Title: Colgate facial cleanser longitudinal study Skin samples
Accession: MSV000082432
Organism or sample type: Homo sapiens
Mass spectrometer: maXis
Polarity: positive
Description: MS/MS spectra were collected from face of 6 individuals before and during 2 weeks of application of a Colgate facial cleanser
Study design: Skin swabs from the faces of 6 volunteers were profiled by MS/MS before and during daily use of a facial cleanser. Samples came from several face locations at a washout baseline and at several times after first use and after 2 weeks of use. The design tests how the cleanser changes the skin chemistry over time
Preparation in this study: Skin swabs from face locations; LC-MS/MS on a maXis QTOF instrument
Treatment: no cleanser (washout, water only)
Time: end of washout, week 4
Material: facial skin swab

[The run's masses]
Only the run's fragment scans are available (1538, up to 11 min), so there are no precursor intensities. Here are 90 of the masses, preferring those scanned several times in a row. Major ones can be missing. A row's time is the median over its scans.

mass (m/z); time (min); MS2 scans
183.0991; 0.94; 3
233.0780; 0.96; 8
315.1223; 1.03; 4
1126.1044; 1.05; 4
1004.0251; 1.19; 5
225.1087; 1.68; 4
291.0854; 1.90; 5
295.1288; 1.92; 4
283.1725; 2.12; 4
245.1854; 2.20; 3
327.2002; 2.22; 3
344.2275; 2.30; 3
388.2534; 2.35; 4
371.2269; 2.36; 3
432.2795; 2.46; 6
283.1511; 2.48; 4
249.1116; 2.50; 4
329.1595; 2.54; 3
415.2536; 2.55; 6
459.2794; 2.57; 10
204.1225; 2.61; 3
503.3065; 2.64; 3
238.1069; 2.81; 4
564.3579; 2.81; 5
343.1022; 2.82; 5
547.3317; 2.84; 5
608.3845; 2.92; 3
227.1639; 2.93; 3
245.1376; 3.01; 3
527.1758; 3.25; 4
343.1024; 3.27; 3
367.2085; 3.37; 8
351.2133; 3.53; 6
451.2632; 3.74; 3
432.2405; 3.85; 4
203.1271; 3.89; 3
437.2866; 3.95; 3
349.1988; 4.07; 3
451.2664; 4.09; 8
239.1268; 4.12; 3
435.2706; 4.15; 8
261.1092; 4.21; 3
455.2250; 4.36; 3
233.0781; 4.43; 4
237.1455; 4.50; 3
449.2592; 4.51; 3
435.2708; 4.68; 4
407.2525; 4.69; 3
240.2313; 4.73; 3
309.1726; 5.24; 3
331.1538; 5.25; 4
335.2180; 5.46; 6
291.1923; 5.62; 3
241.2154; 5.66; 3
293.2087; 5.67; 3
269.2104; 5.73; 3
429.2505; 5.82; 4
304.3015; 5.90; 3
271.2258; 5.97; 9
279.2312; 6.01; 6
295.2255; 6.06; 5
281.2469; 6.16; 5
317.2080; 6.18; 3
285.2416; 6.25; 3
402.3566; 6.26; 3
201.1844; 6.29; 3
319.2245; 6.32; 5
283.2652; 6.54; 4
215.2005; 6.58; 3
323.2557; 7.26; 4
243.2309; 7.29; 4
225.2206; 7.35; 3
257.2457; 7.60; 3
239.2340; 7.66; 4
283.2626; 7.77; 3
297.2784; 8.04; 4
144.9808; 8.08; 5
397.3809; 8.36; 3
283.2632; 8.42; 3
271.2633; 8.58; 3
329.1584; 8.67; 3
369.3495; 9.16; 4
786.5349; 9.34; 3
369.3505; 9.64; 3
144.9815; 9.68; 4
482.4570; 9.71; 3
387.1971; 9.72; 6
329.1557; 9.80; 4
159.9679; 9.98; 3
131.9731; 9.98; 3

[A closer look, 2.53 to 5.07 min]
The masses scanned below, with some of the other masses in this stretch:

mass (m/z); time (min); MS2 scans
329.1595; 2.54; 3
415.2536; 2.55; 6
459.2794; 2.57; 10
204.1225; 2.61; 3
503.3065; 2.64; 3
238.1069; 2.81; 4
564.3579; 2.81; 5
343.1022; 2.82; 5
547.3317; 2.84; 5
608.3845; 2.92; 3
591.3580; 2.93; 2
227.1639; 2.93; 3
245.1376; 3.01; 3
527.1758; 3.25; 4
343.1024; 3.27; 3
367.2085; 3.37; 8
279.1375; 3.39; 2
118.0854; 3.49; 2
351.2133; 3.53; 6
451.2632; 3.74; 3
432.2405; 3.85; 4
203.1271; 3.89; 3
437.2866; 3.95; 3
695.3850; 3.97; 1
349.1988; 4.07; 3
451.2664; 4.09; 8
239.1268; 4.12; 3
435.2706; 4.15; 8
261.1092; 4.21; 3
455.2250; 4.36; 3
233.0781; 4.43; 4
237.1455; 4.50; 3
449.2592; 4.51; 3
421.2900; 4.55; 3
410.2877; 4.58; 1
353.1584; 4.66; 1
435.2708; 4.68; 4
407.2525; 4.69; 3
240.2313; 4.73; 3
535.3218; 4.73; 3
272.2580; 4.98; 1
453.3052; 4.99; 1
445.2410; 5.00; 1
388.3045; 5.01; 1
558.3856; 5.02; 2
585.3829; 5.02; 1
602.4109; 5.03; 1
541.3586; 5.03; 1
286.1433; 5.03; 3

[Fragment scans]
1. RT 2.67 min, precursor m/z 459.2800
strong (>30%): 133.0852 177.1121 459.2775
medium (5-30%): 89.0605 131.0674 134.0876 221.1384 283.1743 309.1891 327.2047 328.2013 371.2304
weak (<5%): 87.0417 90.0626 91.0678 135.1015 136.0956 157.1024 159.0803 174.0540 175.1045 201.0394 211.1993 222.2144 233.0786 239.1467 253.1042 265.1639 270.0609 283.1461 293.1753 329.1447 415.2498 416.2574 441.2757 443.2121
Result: [M+H]+ of C20H42O11. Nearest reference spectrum decaethylene glycol, OCCOCCOCCOCCOCCOCCOCCOCCOCCOCCO; the fit is partial, so an isomer is as likely. Compound class: Organooxygen compounds.

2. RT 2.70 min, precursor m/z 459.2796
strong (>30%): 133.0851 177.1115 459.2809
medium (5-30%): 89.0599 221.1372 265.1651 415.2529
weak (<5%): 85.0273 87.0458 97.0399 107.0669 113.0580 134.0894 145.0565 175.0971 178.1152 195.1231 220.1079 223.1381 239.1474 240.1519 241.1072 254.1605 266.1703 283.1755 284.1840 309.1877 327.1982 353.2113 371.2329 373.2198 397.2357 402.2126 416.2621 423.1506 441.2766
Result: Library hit: decaethylene glycol; C20H42O11; [M+H]+; OCCOCCOCCOCCOCCOCCOCCOCCOCCOCCO. Belongs to Organic oxygen compounds > Organooxygen compounds.

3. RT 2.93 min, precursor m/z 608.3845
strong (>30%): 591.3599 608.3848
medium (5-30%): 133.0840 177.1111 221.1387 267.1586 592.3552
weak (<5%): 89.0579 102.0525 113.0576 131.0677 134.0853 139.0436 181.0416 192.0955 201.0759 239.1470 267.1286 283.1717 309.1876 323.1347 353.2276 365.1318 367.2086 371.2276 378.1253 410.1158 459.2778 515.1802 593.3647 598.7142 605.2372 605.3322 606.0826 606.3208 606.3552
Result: Composition C26H58NO14+; not identified further. Class: Organooxygen compounds.

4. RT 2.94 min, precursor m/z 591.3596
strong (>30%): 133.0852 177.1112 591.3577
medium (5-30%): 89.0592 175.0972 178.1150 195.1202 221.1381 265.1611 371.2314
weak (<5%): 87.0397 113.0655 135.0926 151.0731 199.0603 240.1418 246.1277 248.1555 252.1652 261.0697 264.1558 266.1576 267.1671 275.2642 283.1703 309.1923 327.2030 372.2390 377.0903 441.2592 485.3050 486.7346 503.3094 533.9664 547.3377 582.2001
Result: Likely HO-PEG13-OH, OCCOCCOCCOCCOCCOCCOCCOCCOCCOCCOCCOCCOCCO (C26H54O14, [M+H]+). Class: Organooxygen compounds.
Structure candidates for C26H54O14 [M+H]+, most likely first:
0.86 HO-PEG13-OH, OCCOCCOCCOCCOCCOCCOCCOCCOCCOCCOCCOCCOCCO
0.14 none of these

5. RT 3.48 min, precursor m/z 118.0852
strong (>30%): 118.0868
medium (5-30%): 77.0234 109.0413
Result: Tentative composition C5H12NO2+. A better scan would help confirm this.

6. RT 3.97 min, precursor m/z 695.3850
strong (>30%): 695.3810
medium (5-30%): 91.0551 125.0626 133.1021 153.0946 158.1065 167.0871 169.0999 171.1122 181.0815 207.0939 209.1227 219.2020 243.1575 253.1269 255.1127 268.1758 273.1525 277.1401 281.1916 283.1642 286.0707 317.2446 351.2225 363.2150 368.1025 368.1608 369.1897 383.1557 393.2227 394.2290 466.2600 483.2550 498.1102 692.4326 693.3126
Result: Best formula C39H47FN8O3 as [M+H]+; not identified further.

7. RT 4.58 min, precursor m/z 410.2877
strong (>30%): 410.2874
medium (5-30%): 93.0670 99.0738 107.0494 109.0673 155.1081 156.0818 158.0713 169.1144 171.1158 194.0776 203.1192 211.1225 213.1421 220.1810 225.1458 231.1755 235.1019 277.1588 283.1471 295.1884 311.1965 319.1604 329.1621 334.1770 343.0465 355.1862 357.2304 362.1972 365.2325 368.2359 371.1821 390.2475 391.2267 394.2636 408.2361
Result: Small ions: 156.0818 C11H10N+.

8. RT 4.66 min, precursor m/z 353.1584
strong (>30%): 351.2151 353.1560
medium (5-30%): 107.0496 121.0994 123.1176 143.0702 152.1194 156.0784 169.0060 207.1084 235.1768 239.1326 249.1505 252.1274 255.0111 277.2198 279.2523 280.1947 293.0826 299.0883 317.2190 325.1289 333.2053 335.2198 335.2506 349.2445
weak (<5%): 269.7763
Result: Mass differences fit C2H4 to 325.1289. Small ions: 123.1176 C9H15+.

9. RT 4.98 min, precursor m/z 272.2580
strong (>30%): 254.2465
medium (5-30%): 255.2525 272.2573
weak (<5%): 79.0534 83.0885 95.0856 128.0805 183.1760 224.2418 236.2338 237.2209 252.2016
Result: Likely formula C16H33NO2 ([M+H]+, ion C16H34NO2+). A better scan would help confirm this.

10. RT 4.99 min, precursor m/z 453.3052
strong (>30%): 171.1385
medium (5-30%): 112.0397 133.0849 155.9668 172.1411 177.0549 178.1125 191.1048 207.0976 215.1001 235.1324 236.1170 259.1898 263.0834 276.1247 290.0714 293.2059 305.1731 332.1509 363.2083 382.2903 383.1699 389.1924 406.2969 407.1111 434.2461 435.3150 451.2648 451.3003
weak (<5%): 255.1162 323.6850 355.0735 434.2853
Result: Likely formula C22H44O9 ([M+H]+, ion C22H45O9+). A better scan would help confirm this.
Structure candidates for C22H44O9 [M+H]+, most likely first:
0.32 CCCCCCCC(=O)OCCOCCOCCOCCOCCOCCOCCO
0.19 CCCCC(CC)C(=O)OCCOCCOCCOCCOCCOCCOCCO
0.49 none of these

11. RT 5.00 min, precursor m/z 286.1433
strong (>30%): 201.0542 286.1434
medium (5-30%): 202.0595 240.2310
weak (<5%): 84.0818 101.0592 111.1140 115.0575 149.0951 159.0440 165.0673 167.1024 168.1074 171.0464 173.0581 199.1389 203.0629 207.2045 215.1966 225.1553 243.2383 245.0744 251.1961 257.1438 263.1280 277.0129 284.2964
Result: Composition C17H20NO3+; not identified further. Class: Benzodioxoles.

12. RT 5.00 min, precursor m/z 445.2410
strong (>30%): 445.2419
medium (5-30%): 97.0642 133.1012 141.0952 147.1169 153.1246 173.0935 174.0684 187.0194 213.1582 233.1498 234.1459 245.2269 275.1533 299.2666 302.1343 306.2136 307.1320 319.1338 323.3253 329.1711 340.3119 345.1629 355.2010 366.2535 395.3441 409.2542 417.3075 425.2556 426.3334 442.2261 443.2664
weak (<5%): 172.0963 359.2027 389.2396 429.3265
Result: Composition C20H38NaO9+; not identified further. A better scan would help confirm this.

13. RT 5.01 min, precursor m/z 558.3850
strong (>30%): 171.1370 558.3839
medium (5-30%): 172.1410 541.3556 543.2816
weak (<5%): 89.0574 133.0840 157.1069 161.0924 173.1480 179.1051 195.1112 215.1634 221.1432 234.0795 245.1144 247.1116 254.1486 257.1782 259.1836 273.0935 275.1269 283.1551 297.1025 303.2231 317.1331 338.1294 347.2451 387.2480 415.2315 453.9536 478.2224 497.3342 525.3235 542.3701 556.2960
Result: Tentatively CCCCCCCC(=O)OCCOCCOCCOCCOCCOCCOCCOCCOCCO (C26H52O11, [M+NH4]+). A better scan would help confirm this.
Structure candidates for C26H52O11 [M+NH4]+, most likely first:
0.70 CCCCCCCC(=O)OCCOCCOCCOCCOCCOCCOCCOCCOCCO
0.05 CCCCC(CC)C(=O)OCCOCCOCCOCCOCCOCCOCCOCCOCCO
0.25 none of these

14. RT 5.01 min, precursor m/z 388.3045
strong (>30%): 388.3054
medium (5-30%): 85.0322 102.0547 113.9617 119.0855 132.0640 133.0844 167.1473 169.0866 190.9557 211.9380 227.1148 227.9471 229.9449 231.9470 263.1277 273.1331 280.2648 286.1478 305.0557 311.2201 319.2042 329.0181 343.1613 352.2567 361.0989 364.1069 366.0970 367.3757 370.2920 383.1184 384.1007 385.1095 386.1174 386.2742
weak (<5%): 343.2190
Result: Tentative composition C21H42NO5+.

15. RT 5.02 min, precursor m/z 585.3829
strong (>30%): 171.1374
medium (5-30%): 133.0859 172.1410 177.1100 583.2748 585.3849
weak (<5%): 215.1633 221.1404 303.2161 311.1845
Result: Tentative composition C28H57O12+. A better scan would help confirm this.
Structure candidates for C28H56O12 [M+H]+, most likely first:
0.07 CCCCCCCC(=O)OCCOCCOCCOCCOCCOCCOCCOCCOCCOCCO
0.04 CCCCC(CC)C(=O)OCCOCCOCCOCCOCCOCCOCCOCCOCCOCCO
0.89 none of these

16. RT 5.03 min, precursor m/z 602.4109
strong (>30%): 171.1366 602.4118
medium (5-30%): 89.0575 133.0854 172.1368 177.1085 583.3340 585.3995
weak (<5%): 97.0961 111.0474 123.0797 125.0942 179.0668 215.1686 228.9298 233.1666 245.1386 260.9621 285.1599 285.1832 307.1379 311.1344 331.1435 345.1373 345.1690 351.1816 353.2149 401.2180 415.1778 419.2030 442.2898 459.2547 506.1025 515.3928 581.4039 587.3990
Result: Tentative composition C28H60NO12+.
Structure candidates for C28H56O12 [M+NH4]+, most likely first:
0.13 CCCCCCCC(=O)OCCOCCOCCOCCOCCOCCOCCOCCOCCOCCO
0.87 none of these

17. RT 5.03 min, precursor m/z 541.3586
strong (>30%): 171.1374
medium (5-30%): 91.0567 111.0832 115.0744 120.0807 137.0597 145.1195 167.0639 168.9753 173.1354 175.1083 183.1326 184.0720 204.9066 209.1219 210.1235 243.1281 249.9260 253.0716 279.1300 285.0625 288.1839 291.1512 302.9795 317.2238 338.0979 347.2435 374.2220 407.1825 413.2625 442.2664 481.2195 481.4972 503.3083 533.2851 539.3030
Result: Appears at about the same time as scan 13, and together they fit one molecule, C26H52O11, as [M+NH4]+ there and [M+H]+ here. So this ion is probably C26H53O11+.
Structure candidates for C26H52O11 [M+H]+, most likely first:
0.46 CCCCCCCC(=O)OCCOCCOCCOCCOCCOCCOCCOCCOCCO
0.13 CCCCC(CC)C(=O)OCCOCCOCCOCCOCCOCCOCCOCCOCCO
0.41 none of these

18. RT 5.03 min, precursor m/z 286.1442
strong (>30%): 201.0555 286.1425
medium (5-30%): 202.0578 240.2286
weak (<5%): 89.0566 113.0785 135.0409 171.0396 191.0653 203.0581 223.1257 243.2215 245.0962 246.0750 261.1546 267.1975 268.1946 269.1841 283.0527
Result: Composition C17H20NO3+; not identified further. Class: Benzodioxoles.

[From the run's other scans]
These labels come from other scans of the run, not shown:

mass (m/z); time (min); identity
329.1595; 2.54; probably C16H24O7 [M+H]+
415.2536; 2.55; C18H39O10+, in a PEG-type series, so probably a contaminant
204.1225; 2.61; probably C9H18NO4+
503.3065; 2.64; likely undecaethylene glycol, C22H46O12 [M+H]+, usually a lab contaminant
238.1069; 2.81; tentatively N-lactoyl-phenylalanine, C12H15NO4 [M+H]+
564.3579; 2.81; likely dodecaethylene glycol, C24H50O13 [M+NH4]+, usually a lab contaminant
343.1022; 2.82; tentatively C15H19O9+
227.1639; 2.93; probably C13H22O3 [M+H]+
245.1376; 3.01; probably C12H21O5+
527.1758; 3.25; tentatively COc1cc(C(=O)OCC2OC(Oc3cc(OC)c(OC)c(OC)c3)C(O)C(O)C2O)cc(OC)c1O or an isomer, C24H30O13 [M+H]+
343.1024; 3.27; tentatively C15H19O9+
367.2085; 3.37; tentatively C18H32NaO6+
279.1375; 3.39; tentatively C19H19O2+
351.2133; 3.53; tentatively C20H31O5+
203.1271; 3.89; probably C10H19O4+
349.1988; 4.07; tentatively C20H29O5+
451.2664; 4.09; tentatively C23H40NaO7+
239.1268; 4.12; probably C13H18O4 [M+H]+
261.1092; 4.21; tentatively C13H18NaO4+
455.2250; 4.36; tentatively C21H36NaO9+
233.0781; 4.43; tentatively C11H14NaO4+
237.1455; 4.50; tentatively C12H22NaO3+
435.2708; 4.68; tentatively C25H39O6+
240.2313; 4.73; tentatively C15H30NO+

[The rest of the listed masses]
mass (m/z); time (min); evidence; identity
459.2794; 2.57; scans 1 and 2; putatively decaethylene glycol, C20H42O11 [M+H]+, usually a lab contaminant
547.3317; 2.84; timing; probably [M+H]+ of the molecule that gives 564.3579 (likely dodecaethylene glycol), usually a lab contaminant
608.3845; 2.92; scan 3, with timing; probably [M+NH4]+ of the molecule that gives 591.3580 (likely HO-PEG13-OH), usually a lab contaminant
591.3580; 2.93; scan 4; likely HO-PEG13-OH, C26H54O14 [M+H]+, usually a lab contaminant
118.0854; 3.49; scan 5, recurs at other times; tentatively C5H12NO2+ (perhaps background, or a peak's tail)
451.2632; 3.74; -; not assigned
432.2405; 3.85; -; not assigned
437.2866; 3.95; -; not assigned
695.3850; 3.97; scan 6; probably C39H47FN8O3 [M+H]+
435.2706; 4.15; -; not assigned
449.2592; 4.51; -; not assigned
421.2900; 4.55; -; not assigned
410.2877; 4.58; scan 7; not assigned
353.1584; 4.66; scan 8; not assigned
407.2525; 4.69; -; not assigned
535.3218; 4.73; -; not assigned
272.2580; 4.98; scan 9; probably C16H33NO2 [M+H]+
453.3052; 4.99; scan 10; probably C22H44O9 [M+H]+
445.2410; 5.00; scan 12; probably C20H38NaO9+
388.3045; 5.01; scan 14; tentatively C21H42NO5+
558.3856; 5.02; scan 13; tentatively CCCCCCCC(=O)OCCOCCOCCOCCOCCOCCOCCOCCOCCO, C26H52O11 [M+NH4]+, usually a lab contaminant
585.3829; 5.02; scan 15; tentatively C28H57O12+
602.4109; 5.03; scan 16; tentatively C28H60NO12+
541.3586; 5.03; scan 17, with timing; probably [M+H]+ of the molecule that gives 558.3856 (tentatively CCCCCCCC(=O)OCCOCCOCCOCCOCCOCCOCCOCCOCCO), usually a lab contaminant
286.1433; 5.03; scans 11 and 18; C17H20NO3+

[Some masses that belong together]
- At 2.81 min, 2 masses probably come from one molecule, likely dodecaethylene glycol (C24H50O13), usually a lab contaminant: 564.3579 [M+NH4]+ and 547.3317 [M+H]+.
- At 2.93 min, 2 masses probably come from one molecule, likely HO-PEG13-OH (C26H54O14), usually a lab contaminant: 591.3580 [M+H]+ and 608.3845 [M+NH4]+.
- At 5.02 min, 2 masses probably come from one molecule, tentatively CCCCCCCC(=O)OCCOCCOCCOCCOCCOCCOCCOCCOCCO (C26H52O11), usually a lab contaminant: 558.3856 [M+NH4]+ and 541.3586 [M+H]+.